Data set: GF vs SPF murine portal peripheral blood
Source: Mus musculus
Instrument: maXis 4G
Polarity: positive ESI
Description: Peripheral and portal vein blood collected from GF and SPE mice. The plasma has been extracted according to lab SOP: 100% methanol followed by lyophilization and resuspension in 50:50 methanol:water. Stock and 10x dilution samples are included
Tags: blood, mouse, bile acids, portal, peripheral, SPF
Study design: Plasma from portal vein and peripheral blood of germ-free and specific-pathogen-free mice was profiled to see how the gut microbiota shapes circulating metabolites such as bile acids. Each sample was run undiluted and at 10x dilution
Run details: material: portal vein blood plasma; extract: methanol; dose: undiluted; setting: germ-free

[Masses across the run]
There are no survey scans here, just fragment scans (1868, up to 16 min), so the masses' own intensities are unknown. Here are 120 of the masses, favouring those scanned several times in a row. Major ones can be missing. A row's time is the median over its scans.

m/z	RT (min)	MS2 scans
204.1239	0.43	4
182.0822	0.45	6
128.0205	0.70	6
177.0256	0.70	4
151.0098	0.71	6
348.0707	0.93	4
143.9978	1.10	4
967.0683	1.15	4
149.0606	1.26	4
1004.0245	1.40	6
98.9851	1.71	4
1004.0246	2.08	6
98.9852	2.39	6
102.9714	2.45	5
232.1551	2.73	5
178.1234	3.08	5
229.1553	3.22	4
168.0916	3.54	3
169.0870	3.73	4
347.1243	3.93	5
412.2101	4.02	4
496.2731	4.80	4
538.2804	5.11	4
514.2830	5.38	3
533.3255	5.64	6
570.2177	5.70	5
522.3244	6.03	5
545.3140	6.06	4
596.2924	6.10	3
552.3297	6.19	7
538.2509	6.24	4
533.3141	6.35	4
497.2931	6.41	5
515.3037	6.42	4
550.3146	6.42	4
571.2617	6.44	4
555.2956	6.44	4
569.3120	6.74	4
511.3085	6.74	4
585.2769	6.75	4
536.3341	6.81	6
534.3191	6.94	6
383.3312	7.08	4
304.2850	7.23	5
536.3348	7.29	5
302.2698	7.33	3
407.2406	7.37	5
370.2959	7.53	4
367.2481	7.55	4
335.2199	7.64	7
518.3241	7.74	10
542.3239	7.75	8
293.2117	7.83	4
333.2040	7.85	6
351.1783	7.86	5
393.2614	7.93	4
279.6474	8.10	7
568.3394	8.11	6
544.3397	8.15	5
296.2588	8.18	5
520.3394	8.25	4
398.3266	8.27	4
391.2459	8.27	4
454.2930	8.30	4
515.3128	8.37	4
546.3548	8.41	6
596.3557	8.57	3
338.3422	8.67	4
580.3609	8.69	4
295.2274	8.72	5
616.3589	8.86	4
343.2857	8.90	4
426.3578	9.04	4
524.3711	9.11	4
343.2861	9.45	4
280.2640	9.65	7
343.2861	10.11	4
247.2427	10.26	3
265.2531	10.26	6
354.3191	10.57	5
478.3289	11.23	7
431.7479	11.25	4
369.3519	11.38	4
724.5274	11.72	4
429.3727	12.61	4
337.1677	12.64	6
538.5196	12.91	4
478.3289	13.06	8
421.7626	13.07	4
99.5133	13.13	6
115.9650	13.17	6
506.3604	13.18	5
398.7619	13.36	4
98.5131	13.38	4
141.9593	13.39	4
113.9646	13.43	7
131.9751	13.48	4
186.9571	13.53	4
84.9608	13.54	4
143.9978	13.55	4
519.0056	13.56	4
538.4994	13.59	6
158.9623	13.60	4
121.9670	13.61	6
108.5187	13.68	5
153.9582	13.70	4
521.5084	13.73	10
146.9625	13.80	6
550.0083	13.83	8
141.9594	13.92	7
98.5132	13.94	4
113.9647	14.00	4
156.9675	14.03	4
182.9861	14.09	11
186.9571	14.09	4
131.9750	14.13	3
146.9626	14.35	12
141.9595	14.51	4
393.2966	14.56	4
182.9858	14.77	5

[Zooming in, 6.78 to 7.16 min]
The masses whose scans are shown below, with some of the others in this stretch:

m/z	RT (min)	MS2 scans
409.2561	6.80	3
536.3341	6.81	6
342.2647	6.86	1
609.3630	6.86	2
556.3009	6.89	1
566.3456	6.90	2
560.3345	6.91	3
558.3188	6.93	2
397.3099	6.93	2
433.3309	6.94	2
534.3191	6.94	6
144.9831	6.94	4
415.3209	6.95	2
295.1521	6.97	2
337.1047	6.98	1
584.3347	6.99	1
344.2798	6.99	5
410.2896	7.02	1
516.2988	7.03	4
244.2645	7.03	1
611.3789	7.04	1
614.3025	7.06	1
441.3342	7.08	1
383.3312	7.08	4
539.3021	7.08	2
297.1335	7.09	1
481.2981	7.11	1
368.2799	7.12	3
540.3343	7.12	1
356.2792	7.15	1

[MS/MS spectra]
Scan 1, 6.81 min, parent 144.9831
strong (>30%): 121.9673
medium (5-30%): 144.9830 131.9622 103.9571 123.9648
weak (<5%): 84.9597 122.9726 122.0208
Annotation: Probably not a sample metabolite as such: chromium adduct ion, CrC2H7NO3+. This scan alone may not settle the call.

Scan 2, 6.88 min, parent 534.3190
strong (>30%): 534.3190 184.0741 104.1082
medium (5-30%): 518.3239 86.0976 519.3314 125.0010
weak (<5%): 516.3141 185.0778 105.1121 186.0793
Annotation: Tentatively the lipid PC 18:2 (C26H48NO8P, [M+H]+).
Fragment ions:
  m/z 534.3190 C26H49NO8P+ (precursor)
  m/z 184.0741 C5H15NO4P+
  m/z 125.0010 C2H6O4P+
  m/z 104.1082 C5H14NO+
  m/z 86.0976 C5H12N+

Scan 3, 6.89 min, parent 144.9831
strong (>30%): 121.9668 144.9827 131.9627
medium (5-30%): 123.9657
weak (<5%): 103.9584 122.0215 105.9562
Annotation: Reads as inorganic or metal-containing ion.

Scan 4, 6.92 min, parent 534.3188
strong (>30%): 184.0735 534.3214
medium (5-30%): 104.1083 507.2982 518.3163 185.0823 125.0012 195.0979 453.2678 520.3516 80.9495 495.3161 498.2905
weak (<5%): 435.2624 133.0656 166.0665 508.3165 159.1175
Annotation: Likely the lipid PC 18:2 (C26H48NO8P, [M+H]+).
Fragment ions:
  m/z 534.3214 C26H49NO8P+ (precursor)
  m/z 185.0823 C9H13O4+
  m/z 184.0735 C5H15NO4P+
  m/z 166.0665 C12H8N+
  m/z 159.1175 C12H15+
  m/z 133.0656 C9H9O+
  m/z 125.0012 C2H6O4P+
  m/z 104.1083 C5H14NO+

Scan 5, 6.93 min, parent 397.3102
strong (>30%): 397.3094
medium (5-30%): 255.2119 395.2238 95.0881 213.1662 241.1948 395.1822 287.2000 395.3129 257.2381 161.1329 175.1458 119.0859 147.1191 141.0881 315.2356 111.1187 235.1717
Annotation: Small ions: 161.1329 C12H17+, 119.0859 C9H11+. No confident formula. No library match.

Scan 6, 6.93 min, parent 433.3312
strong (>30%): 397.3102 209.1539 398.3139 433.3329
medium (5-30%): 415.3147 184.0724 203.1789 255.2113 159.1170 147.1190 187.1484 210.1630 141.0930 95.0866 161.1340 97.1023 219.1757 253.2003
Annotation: Ion formula C27H45O4+; adduct and structure open.

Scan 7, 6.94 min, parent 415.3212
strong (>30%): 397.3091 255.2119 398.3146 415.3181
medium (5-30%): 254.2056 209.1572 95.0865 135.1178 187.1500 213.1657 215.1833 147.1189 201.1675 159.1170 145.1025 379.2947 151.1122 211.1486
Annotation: Ion formula C27H43O3+; adduct and structure open. This scan alone may not settle the call.

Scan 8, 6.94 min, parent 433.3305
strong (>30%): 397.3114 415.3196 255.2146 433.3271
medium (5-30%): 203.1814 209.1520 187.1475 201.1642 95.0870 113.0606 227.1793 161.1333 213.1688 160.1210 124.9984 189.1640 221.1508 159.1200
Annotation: Ion formula C27H45O4+; adduct and structure open.

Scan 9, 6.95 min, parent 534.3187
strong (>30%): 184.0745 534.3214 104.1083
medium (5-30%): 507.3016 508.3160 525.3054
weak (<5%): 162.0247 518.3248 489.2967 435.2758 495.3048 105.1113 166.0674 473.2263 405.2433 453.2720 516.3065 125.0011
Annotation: Tentatively the lipid PC 18:2 (C26H48NO8P, [M+H]+).
Fragment ions:
  m/z 534.3214 C26H49NO8P+ (precursor)
  m/z 184.0745 C5H15NO4P+
  m/z 104.1083 C5H14NO+

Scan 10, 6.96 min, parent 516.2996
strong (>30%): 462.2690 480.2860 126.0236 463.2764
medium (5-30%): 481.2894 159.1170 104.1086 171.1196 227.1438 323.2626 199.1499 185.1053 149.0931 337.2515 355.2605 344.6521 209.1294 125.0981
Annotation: Ion formula C26H46NO7S+; adduct and structure open.

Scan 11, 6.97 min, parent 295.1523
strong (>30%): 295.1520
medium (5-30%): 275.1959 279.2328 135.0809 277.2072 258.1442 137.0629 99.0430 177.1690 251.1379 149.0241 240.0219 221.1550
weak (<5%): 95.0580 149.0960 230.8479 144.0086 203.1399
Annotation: Neutral losses: C6H10O4 to 149.0960. No confident formula. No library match.

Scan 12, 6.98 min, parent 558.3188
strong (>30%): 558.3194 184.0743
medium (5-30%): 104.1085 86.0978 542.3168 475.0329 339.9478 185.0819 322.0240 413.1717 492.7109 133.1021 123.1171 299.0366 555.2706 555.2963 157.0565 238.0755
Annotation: Small ions: 133.1021 C10H13+, 123.1171 C9H15+. No confident formula. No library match.

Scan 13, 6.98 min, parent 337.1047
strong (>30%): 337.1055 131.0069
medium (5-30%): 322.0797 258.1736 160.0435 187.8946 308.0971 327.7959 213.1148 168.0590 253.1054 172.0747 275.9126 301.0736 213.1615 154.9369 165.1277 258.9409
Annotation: Small ions: 165.1277 C11H17O+. No confident formula. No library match.

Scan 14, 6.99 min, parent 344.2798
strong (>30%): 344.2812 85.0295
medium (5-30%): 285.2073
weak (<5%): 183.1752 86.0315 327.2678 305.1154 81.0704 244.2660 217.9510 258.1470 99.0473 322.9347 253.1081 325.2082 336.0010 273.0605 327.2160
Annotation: Ion formula C19H38NO4+; adduct and structure open. Class: Fatty Acyls.
Fragment ions:
  m/z 344.2812 C19H38NO4+ (precursor)
  m/z 285.2073 C16H29O4+ loss of C3H9N
  m/z 183.1752 C12H23O+
  m/z 85.0295 C4H5O2+
  m/z 81.0704 C6H9+

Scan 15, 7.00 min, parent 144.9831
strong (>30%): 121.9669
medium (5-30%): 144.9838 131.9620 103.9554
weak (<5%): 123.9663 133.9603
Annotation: Probably not a sample metabolite as such: chromium adduct ion, CrC2H7NO3+. This scan alone may not settle the call.

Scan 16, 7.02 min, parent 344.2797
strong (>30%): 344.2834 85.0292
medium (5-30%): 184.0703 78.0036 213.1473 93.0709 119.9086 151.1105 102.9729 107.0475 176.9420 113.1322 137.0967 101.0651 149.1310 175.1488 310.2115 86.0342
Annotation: Small ions: 137.0967 C9H13O+, 85.0292 C4H5O2+. No confident formula. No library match.

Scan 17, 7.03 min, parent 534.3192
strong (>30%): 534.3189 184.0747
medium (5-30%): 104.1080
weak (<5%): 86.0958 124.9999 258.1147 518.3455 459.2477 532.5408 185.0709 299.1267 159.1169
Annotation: Likely the lipid PC 18:2 (C26H48NO8P, [M+H]+). This scan alone may not settle the call.
Fragment ions:
  m/z 534.3189 C26H49NO8P+ (precursor)
  m/z 184.0747 C5H15NO4P+
  m/z 124.9999 C2H6O4P+
  m/z 104.1080 C5H14NO+
  m/z 86.0958 C5H12N+

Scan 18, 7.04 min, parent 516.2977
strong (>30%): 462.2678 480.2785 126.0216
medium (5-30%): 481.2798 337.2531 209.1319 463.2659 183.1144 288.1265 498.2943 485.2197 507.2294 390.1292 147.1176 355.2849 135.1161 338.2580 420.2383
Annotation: Ion formula C26H46NO7S+; adduct and structure open. Class: Steroids and steroid derivatives.
Fragment ions:
  m/z 480.2785 C26H42NO5S+ loss of 2 H2O
  m/z 355.2849 C21H39O4+
  m/z 337.2531 C24H33O+
  m/z 147.1176 C11H15+
  m/z 126.0216 C2H8NO3S+

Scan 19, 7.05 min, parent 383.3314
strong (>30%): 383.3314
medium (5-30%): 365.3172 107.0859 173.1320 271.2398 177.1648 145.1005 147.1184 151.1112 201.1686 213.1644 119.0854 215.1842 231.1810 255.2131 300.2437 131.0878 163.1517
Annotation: Tentative composition C27H43O+.

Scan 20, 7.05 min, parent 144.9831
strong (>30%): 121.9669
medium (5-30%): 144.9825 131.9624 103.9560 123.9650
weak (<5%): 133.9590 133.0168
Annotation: Probably not a sample metabolite as such: chromium adduct ion, CrC2H7NO3+. This scan alone may not settle the call.

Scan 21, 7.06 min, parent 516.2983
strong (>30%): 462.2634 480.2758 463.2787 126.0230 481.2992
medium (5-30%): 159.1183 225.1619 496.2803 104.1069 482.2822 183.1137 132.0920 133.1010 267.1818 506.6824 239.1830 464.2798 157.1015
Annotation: Tentative composition C26H46NO7S+.

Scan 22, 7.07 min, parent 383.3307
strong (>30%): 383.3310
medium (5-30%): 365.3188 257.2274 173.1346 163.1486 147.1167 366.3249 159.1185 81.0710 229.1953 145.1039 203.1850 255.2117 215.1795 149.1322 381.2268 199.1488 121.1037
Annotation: Ion formula C27H43O+; adduct and structure open.

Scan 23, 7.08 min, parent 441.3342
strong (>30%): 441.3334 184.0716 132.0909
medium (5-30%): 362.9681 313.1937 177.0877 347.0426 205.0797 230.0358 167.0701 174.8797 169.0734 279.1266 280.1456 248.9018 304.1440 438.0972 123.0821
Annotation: No confident formula. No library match.

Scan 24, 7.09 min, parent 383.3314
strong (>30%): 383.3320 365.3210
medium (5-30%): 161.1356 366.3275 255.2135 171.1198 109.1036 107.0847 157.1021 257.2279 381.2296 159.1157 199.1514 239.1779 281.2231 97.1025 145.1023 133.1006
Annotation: Tentative composition C27H43O+.

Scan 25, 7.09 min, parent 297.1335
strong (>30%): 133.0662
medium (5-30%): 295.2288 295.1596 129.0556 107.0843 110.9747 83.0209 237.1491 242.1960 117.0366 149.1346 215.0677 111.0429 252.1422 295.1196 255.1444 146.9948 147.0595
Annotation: Small ions: 129.0556 C6H9O3+. No confident formula. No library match.

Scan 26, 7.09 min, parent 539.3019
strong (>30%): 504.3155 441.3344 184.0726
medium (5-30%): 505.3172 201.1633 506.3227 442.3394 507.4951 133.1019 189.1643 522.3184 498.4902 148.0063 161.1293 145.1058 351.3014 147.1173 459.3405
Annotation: Small ions: 161.1293 C7H17N2O2+, 147.1173 C11H15+, 133.1019 C10H13+. No confident formula. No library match.

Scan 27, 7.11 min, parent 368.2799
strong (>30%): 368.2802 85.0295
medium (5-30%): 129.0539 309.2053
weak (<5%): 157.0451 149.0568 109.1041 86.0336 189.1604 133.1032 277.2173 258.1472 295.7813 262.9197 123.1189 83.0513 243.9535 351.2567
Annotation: Tentative composition C21H38NO4+. This scan alone may not settle the call.
Fragment ions:
  m/z 368.2802 C21H38NO4+ (precursor)
  m/z 277.2173 C18H29O2+ loss of C3H9NO2
  m/z 85.0295 C4H5O2+

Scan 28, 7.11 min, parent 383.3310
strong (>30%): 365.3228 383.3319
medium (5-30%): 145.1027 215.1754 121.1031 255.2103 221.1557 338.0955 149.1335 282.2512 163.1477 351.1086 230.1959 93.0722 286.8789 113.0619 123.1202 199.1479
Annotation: Tentative composition C27H43O+. This scan alone may not settle the call.
Fragment ions:
  m/z 383.3319 C27H43O+ (precursor)
  m/z 365.3228 C27H41+ loss of H2O
  m/z 149.1335 C11H17+
  m/z 145.1027 C11H13+
Structure candidates for C27H42O [M+H]+, most likely first:
  7-dehydrodesmosterol, CC(C)=CCCC(C)C1CCC2C3=CC=C4CC(O)CCC4(C)C3CCC21C, p=0.26
  C=C(C)CC=CC(C)C1CCC2C3CC=C4CC(O)CCC4(C)C3CCC12C, p=0.06
  24-Dehydroprevitamin D3, CC(C)=CCCC(C)C1CCC2C(C=CC3=C(C)CCC(O)C3)=CCCC21C, p=0.05
  CC=C(C)CCC(C)C1CCC2C3=CC=C4CC(O)CCC4(C)C3CCC21C, p=0.04
  something else, p=0.59

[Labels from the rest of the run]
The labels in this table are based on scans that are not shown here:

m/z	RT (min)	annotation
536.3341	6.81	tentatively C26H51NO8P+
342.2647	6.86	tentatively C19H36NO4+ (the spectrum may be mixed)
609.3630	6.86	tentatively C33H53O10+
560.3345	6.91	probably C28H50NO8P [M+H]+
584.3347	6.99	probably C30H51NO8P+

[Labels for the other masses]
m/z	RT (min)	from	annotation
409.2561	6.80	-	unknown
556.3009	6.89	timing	probably [M+Na]+ of the molecule that gives 534.3191 (likely PC 18:2)
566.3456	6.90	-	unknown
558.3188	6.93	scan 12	unknown
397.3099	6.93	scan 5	unknown
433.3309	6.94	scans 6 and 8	probably C27H45O4+
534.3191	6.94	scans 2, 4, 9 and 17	likely PC 18:2, C26H48NO8P [M+H]+
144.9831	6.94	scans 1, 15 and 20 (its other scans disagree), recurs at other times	probably a chromium adduct ion (perhaps background, or a peak's tail)
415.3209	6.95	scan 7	probably C27H43O3+
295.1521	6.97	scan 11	unknown
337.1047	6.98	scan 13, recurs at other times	unknown (perhaps background, or a peak's tail)
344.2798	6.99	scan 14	C19H38NO4+
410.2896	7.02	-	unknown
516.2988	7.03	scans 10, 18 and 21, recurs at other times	probably C26H46NO7S+ (perhaps background, or a peak's tail)
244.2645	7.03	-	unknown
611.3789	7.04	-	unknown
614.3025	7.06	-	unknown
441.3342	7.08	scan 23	unknown
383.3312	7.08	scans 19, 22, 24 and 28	tentatively C27H43O+
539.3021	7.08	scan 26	unknown
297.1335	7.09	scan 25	unknown
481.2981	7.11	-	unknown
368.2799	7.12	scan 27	tentatively C21H38NO4+
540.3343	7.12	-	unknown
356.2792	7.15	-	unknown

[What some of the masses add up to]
- At 6.94 min, 2 masses probably come from one molecule, likely PC 18:2 (C26H48NO8P): 534.3191 [M+H]+ and 556.3009 [M+Na]+.